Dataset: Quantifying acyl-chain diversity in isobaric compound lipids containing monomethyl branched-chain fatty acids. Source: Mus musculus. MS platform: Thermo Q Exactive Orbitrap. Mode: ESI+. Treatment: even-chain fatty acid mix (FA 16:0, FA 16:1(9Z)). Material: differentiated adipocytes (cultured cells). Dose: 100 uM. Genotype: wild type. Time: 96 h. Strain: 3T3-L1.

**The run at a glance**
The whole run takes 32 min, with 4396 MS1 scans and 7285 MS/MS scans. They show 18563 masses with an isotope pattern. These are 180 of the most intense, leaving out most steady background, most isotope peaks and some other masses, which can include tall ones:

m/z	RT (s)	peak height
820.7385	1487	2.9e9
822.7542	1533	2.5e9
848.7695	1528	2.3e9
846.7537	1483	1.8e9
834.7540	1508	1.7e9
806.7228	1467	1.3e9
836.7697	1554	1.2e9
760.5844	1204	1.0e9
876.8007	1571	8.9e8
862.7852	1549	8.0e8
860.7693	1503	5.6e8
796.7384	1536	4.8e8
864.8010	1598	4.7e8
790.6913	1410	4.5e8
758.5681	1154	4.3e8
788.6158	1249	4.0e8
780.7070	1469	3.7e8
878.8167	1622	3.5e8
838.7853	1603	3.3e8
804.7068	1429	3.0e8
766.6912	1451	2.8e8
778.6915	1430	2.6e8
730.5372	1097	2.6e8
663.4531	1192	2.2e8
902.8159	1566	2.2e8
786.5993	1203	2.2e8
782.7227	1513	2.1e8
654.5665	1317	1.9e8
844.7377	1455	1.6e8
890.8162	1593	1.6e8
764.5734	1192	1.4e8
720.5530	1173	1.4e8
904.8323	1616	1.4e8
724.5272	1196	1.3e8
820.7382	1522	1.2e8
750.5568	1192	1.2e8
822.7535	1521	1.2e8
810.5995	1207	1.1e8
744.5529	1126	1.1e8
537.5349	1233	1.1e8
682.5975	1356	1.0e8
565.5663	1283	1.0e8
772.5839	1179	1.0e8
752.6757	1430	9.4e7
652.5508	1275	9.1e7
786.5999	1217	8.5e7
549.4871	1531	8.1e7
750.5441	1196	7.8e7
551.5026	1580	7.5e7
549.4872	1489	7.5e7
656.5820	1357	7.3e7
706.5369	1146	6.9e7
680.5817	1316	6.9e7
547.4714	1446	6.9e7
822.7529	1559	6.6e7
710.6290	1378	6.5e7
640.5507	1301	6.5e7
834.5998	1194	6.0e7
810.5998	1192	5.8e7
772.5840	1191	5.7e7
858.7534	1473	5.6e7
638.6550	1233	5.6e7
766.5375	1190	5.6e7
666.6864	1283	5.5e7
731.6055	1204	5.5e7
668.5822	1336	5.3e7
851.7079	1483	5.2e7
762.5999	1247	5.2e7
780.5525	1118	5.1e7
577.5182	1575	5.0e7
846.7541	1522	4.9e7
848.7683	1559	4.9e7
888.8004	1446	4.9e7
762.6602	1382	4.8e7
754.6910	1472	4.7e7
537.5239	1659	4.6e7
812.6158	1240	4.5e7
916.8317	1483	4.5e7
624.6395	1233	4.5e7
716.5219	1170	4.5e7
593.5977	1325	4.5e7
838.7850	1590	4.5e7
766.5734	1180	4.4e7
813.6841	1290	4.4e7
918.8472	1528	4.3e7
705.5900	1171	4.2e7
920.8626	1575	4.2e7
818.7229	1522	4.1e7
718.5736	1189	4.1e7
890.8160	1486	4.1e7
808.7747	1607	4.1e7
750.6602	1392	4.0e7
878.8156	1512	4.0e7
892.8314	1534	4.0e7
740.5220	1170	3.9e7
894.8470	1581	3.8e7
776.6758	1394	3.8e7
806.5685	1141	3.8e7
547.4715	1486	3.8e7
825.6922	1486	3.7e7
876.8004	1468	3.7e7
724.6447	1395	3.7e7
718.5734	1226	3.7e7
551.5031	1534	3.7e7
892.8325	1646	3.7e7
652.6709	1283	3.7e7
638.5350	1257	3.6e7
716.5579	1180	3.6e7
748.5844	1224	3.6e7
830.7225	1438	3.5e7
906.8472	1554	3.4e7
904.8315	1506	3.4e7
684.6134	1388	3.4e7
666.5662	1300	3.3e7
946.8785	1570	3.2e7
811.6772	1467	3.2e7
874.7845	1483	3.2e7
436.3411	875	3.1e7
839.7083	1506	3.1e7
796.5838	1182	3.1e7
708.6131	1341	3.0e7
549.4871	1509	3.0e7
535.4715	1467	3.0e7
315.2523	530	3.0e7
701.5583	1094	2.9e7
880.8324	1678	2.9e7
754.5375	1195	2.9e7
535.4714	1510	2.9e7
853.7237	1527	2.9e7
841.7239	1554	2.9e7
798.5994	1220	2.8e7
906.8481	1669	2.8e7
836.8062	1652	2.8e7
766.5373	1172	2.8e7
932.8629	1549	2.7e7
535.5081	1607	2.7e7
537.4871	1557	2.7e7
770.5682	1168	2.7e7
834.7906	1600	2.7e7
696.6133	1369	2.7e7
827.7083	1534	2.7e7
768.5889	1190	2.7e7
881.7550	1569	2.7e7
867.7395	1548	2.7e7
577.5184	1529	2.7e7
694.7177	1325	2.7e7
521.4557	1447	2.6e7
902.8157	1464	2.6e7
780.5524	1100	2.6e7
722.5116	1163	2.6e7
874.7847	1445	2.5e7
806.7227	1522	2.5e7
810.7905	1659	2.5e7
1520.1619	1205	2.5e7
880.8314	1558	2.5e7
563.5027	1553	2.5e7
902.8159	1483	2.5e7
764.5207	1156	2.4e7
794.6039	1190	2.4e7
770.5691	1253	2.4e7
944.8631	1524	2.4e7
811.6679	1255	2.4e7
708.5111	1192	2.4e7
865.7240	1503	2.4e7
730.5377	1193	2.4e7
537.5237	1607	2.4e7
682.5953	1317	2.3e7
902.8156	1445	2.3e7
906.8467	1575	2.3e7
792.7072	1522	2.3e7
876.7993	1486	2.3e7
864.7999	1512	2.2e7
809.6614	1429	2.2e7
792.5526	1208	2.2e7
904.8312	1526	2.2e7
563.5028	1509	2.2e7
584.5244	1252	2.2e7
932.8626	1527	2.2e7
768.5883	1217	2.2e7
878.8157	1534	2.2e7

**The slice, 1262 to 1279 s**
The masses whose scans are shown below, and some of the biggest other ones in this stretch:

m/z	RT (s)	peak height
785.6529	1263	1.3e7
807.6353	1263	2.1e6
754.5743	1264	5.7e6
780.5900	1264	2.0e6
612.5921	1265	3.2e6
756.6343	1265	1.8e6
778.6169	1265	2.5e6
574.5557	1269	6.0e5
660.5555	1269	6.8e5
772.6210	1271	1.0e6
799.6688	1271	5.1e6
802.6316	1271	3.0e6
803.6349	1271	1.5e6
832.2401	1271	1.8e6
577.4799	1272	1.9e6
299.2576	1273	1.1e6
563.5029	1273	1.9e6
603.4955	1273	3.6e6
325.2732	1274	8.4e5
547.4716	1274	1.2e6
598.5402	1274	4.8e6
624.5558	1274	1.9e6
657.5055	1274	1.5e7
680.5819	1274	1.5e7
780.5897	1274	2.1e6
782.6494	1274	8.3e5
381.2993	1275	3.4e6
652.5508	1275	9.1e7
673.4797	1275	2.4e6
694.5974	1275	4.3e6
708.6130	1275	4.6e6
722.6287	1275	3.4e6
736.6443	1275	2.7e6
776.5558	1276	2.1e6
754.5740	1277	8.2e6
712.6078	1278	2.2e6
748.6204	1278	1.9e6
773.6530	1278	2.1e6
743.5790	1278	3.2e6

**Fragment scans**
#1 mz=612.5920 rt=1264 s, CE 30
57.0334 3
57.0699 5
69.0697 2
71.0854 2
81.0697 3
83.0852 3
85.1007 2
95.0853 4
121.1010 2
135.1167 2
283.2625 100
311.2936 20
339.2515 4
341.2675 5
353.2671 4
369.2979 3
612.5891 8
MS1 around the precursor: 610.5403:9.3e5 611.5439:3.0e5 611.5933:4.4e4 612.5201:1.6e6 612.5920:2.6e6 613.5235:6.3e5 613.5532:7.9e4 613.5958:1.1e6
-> Ion formula probably C38H78NO4+.

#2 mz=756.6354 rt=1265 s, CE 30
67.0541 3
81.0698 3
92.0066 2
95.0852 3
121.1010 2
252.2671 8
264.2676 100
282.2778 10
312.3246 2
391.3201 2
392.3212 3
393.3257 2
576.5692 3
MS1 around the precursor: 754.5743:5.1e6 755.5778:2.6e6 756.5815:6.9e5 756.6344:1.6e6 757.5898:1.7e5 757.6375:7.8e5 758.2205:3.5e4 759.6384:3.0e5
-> HexCer 18:1;O2/20:0, C44H85NO8, [M+H]+; hexosylceramide by its class-specific fragments.

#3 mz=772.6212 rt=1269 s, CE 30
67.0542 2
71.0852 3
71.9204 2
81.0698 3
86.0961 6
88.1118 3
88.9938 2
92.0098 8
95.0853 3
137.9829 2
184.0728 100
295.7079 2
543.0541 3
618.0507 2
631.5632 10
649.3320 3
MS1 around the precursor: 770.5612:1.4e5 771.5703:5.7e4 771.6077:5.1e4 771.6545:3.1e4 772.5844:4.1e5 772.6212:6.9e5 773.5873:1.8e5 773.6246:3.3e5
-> Lipid: PC O-36:2 (C44H86NO7P, [M+H]+).

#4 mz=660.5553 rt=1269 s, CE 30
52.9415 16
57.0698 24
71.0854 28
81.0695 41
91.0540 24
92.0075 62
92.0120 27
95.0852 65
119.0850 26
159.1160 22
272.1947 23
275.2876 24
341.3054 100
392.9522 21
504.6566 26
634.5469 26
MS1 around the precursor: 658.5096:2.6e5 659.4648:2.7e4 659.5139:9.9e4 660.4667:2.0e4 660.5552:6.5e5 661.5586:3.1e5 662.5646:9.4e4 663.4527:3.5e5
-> Ion formula probably C41H74NO5+. This scan alone may not settle the call.

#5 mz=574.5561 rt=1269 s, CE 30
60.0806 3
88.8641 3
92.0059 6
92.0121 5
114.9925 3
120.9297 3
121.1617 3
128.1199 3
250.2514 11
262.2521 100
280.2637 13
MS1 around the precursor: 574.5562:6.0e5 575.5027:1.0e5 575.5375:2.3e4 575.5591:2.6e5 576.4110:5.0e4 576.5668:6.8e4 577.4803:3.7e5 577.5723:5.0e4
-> Ion C38H72NO2+, likely [M+H-H2O]+ of C38H73NO3; structure open. Class: Fatty Acyls.

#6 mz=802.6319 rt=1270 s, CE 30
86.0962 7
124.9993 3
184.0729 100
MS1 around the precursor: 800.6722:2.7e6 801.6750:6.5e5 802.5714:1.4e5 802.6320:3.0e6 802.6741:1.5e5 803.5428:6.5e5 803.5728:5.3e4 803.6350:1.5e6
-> Level 3: PC 37:1 | C45H88NO8P | [M+H]+.

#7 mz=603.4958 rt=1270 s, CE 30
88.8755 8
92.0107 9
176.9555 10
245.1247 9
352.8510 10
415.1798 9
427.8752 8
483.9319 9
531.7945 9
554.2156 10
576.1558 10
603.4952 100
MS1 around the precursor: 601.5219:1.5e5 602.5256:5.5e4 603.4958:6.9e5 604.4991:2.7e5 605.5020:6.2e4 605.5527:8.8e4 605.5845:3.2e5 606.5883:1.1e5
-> The ion is C36H68NaO5+. This ion alone may not settle the call.

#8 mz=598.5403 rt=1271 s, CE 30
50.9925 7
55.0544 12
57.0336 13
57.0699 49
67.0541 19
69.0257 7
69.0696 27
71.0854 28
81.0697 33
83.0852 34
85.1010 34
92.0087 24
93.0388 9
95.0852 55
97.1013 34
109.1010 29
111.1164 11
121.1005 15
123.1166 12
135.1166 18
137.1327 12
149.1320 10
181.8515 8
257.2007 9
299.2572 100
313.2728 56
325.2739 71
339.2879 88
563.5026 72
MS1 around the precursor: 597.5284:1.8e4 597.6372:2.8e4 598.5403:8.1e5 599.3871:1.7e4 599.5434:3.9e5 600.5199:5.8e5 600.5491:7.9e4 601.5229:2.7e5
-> Fragments are those of a diacylglycerol. Mass fits DG 33:1, C36H68O5, as [M+NH4]+.

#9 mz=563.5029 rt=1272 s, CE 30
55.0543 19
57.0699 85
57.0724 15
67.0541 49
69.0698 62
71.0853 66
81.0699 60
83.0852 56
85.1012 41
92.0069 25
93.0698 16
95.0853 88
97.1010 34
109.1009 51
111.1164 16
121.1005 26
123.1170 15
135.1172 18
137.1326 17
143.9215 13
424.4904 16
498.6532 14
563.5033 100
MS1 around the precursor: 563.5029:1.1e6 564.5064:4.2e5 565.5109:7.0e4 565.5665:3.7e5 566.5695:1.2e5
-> The ion is C36H67O4+. Class: Glycerolipids.

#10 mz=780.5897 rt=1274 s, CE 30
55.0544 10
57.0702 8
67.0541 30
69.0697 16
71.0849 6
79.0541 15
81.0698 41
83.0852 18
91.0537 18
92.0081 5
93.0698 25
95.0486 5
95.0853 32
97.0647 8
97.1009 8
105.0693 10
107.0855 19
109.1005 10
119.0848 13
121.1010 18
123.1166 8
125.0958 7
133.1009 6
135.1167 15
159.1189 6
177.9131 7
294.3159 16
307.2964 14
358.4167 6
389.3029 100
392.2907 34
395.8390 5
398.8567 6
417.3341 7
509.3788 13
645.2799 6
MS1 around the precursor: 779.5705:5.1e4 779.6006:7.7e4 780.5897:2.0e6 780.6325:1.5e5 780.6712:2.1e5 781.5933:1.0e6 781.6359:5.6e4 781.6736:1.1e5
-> The ion is C45H83NO7P+. Class: Glycerophospholipids.

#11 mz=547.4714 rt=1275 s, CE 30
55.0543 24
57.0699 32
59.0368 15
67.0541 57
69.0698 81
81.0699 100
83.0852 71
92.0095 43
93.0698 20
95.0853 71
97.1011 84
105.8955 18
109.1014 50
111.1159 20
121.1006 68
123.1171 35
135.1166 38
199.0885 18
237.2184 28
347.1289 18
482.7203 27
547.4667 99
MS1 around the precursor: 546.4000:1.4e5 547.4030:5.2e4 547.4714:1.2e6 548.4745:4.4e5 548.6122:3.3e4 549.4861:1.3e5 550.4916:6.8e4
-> Fragments with one fitting formula: 97.1011 C7H13+, 95.0853 C7H11+, 83.0852 C6H11+, 81.0699 C6H9+, 69.0698 C5H9+. Candidate ion formulas, none certain: C35H63O4+, score 0.88.

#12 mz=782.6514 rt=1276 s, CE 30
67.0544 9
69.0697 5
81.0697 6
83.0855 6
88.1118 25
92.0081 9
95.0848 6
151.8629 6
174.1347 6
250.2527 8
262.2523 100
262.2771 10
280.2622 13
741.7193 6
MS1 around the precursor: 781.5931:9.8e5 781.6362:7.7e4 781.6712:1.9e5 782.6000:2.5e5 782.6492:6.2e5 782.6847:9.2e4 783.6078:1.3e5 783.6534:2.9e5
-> Ion C46H88NO8+, likely [M+H]+ of C46H87NO8; structure open. This scan alone may not settle the call.

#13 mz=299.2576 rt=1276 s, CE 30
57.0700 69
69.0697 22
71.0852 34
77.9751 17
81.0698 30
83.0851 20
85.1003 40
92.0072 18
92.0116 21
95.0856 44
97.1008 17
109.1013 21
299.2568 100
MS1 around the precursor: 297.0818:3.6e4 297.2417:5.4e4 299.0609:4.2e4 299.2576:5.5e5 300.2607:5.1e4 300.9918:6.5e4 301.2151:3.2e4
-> Comes out with scan 8, whose fragments include this mass, so it may be a piece broken off in the ion source. Going by this scan only: Probably MG 15:0, C18H36O4, as [M+H-H2O]+.

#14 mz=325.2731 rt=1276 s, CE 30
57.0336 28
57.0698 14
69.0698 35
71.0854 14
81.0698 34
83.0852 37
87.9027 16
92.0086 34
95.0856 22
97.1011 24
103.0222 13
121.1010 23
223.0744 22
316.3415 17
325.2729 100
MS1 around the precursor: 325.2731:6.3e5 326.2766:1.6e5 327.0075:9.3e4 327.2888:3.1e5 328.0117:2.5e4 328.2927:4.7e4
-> Comes out with scan 8, whose fragments include this mass, so it may be a piece broken off in the ion source. Going by this scan only: The ion is C20H37O3+.

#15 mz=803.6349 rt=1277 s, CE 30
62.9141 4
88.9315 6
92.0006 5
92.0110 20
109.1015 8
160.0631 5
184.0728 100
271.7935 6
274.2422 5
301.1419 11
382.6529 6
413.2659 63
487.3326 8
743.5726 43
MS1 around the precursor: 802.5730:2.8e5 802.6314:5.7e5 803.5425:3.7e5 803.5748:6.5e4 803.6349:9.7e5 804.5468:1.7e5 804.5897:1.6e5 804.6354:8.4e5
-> Probably PC 37:1, C45H88NO8P, as [M+H]+. What was isolated is the M+1 isotope of that ion.

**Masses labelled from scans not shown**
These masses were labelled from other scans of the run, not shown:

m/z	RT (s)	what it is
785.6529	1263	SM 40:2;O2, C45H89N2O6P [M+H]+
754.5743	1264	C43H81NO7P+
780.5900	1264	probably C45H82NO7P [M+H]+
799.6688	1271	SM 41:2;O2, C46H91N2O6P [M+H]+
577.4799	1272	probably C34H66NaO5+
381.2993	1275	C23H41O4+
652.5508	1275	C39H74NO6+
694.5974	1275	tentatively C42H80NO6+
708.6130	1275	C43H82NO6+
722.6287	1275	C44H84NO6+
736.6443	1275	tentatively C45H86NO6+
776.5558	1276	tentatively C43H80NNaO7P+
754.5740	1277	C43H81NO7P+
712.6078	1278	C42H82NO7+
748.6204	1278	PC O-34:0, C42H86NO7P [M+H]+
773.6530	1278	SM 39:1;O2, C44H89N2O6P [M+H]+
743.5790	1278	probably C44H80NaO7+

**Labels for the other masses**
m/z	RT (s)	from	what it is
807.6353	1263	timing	probably [M+Na]+ of the molecule that gives 785.6529 (SM 40:2;O2)
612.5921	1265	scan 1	tentatively C38H78NO4+
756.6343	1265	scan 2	HexCer 18:1;O2/20:0, C44H85NO8 [M+H]+
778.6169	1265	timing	probably [M+Na]+ of the molecule that gives 756.6343 (HexCer 18:1;O2/20:0)
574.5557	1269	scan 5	probably C38H73NO3 [M+H-H2O]+
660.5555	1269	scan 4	tentatively C41H74NO5+
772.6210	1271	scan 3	PC O-36:2, C44H86NO7P [M+H]+
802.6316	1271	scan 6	PC 37:1, C45H88NO8P [M+H]+
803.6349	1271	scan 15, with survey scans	probably an isotope peak of 802.6316
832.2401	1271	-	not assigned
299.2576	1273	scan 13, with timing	likely MG 15:0, C18H36O4 [M+H-H2O]+, though it may just be an in-source fragment of the molecule that gives 598.5402 (DG 33:1)
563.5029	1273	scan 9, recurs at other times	C36H67O4+ (perhaps background, or a peak's tail)
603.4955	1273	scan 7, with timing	probably [M+Na]+ of the molecule that gives 598.5402 (DG 33:1)
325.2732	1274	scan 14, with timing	C20H37O3+, probably an in-source fragment of the molecule that gives 598.5402 (DG 33:1)
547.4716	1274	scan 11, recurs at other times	not assigned (perhaps background, or a peak's tail)
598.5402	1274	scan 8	DG 33:1, C36H68O5 [M+NH4]+
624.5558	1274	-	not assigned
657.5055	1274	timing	probably [M+Na]+ of the molecule that gives 652.5508 (C39H70O6)
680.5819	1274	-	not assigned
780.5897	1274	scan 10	C45H83NO7P+
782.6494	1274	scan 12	probably C46H87NO8 [M+H]+
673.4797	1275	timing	probably [M+K]+ of the molecule that gives 652.5508 (C39H70O6)

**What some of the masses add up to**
- At 1263 s, 2 masses probably come from one molecule, SM 40:2;O2 (C45H89N2O6P): 785.6529 [M+H]+ and 807.6353 [M+Na]+.
- At 1265 s, 2 masses probably come from one molecule, HexCer 18:1;O2/20:0 (C44H85NO8): 756.6343 [M+H]+ and 778.6169 [M+Na]+.
- At 1274 s, 3 masses probably come from one molecule, DG 33:1 (C36H68O5): 598.5402 [M+NH4]+, 603.4955 [M+Na]+ and 325.2732 fragment.
- At 1275 s, 3 masses probably come from one molecule, C39H70O6: 652.5508 [M+NH4]+, 657.5055 [M+Na]+ and 673.4797 [M+K]+.